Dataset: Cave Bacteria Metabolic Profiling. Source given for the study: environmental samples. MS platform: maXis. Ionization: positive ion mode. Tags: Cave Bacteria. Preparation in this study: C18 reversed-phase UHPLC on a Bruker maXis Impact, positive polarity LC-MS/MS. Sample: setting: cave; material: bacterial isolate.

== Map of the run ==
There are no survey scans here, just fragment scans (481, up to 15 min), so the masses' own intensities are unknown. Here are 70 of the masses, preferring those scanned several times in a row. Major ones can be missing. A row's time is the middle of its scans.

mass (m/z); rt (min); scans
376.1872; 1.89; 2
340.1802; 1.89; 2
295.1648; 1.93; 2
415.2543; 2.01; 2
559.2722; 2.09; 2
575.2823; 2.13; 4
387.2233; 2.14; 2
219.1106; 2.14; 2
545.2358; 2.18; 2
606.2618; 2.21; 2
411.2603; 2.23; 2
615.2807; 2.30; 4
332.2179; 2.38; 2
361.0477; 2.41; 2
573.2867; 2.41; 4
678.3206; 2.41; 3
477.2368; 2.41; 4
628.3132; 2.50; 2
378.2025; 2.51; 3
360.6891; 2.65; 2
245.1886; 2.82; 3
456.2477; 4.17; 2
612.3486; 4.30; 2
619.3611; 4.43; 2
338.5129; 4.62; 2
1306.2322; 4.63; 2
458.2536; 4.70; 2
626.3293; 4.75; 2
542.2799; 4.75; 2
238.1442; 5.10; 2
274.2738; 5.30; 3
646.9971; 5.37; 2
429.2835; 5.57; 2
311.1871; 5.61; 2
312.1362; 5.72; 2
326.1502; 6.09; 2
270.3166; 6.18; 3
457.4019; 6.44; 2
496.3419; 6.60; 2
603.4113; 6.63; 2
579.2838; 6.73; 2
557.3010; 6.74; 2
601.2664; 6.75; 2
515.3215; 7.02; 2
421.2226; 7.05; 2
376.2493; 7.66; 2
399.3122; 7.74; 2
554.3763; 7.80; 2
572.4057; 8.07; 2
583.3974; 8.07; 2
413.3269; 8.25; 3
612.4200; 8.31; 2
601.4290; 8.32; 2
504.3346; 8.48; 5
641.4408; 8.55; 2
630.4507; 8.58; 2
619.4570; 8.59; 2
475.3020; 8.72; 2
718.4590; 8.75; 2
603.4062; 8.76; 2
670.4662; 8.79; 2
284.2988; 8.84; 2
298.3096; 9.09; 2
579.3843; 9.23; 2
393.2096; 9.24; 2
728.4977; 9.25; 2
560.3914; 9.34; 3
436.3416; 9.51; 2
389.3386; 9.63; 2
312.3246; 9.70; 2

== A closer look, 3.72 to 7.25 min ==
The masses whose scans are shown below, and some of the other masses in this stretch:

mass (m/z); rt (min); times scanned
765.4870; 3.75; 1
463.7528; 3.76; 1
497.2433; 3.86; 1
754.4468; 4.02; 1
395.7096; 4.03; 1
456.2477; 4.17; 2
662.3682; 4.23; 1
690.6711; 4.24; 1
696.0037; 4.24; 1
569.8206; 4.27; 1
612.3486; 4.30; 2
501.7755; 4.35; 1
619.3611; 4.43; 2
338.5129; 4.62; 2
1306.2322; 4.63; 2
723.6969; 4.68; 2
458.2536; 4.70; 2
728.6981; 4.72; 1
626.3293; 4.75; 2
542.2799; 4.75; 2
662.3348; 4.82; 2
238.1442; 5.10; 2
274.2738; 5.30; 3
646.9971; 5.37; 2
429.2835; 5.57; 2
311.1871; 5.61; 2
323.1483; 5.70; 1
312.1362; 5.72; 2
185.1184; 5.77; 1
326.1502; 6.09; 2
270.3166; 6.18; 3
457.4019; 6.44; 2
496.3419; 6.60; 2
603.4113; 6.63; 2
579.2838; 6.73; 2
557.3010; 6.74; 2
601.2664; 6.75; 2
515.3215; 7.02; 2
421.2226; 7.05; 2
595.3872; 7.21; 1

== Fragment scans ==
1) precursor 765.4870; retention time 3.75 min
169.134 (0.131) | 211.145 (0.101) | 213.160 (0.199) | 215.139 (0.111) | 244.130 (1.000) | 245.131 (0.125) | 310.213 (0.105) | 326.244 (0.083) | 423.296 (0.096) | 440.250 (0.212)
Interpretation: Ion C37H65N8O9+, likely [M+H]+ of C37H64N8O9; structure open.
Annotated peaks:
  169.134 C9H17N2O+
  211.145 C11H19N2O2+
  213.160 C11H21N2O2+
  310.213 C16H28N3O3+

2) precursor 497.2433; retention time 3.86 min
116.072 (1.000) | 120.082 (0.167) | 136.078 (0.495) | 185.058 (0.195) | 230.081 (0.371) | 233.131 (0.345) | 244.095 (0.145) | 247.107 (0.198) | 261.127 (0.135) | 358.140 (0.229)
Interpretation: By mass alone: 116.072 C5H10NO2+. No confident formula. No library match.

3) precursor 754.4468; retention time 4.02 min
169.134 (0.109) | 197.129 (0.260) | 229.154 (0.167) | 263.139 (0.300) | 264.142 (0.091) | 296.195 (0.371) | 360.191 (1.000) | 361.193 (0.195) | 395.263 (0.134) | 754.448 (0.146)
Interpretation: Ion C39H60N7O8+, likely [M+H]+ of C39H59N7O8; structure open. Likely class: Polypeptides.
Annotated peaks:
  169.134 C9H17N2O+
  197.129 C10H17N2O2+
  229.154 C11H21N2O3+
  263.139 C14H19N2O3+
  754.448 precursor
Possible structures for C39H59N7O8 [M+H]+ (probability):
  CC(C)C(N)C(=O)N1CCCC1C(=O)NC(C(=O)NC(C(=O)N1CCCC1C(=O)N1CCCC1C(=O)NC(Cc1ccccc1)C(=O)O)C(C)C)C(C)C (in silico): 12%
  something else: 88%

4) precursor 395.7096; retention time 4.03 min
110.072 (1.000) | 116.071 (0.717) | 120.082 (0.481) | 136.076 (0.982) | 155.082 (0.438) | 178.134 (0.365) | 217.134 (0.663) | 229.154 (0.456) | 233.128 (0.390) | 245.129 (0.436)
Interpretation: By mass alone: 116.071 C5H10NO2+. No confident formula. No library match.

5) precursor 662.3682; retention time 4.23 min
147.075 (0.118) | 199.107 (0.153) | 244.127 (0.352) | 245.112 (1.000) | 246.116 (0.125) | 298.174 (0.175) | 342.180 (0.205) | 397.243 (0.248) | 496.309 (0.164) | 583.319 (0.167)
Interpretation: By mass alone: 147.075 C5H11N2O3+. No confident formula. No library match.

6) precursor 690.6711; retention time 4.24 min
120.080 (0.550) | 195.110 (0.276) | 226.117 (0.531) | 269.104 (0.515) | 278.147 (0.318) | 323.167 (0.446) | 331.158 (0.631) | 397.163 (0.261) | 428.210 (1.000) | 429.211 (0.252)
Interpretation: No confident formula. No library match.

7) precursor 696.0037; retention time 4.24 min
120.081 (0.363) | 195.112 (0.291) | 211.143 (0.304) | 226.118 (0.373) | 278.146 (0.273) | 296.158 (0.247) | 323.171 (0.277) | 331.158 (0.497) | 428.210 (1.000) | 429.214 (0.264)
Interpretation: No confident formula. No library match.

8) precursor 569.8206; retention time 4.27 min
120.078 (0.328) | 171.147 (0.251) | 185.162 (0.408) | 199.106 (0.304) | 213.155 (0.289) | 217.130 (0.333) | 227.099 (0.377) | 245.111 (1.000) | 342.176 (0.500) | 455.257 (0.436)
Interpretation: No confident formula. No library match.

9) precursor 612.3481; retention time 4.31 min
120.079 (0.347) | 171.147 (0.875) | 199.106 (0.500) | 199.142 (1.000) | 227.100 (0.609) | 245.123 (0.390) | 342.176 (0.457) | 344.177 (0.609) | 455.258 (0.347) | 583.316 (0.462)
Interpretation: No confident formula. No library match.

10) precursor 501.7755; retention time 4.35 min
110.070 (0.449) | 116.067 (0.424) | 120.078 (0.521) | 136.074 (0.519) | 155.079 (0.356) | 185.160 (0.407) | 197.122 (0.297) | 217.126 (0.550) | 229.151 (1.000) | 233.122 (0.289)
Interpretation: No confident formula. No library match.

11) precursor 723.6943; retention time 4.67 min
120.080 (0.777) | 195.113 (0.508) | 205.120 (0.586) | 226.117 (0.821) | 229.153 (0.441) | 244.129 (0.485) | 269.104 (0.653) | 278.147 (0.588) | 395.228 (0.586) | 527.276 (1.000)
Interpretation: No confident formula. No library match.

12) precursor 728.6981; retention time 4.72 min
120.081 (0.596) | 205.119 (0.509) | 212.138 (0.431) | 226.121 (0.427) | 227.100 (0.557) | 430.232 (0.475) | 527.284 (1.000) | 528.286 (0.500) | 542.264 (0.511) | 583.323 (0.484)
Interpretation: No confident formula. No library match.

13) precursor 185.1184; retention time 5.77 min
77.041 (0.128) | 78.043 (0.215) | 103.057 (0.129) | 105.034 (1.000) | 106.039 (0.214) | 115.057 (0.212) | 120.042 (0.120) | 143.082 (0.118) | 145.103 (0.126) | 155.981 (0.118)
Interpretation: No confident formula. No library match.

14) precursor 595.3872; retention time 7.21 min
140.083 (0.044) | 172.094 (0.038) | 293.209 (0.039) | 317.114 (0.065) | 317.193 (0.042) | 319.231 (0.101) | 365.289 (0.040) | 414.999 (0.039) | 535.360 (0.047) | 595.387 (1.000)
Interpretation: Tentative composition C31H56NaO9+. This ion alone may not settle the call.

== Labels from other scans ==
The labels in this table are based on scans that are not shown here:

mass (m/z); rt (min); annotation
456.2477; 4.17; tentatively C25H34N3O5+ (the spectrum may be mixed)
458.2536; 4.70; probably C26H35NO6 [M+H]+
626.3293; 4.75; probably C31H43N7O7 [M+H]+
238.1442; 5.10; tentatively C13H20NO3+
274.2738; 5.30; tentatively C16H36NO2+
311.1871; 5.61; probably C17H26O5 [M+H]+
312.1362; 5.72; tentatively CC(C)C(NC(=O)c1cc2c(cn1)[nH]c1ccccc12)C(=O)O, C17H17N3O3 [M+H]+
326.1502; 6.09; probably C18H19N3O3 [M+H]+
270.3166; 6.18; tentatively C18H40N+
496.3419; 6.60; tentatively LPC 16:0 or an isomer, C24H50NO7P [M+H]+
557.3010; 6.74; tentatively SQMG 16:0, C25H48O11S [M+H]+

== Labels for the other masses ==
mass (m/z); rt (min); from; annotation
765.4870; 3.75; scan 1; probably C37H64N8O9 [M+H]+
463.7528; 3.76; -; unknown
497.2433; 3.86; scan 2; unknown
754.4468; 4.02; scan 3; probably C39H59N7O8 [M+H]+
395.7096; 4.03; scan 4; unknown
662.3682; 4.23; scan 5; unknown
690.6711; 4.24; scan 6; unknown
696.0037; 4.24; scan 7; unknown
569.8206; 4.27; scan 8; unknown
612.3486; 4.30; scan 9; unknown
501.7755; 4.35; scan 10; unknown
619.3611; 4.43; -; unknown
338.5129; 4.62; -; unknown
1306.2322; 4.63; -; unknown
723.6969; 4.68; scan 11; unknown
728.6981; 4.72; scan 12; unknown
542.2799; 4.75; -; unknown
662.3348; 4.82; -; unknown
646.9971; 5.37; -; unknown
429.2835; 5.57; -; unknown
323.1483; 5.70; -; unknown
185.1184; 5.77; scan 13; unknown
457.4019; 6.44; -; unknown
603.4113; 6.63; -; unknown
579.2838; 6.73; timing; probably [M+Na]+ of the molecule that gives 557.3010 (tentatively SQMG 16:0)
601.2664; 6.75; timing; probably [M+2Na-H]+ of the molecule that gives 557.3010 (tentatively SQMG 16:0)
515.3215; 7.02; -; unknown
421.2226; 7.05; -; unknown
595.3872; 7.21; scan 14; tentatively C31H56NaO9+

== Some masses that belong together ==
- At 6.74 min, 3 masses probably come from one molecule, tentatively SQMG 16:0 (C25H48O11S): 557.3010 [M+H]+, 579.2838 [M+Na]+ and 601.2664 [M+2Na-H]+.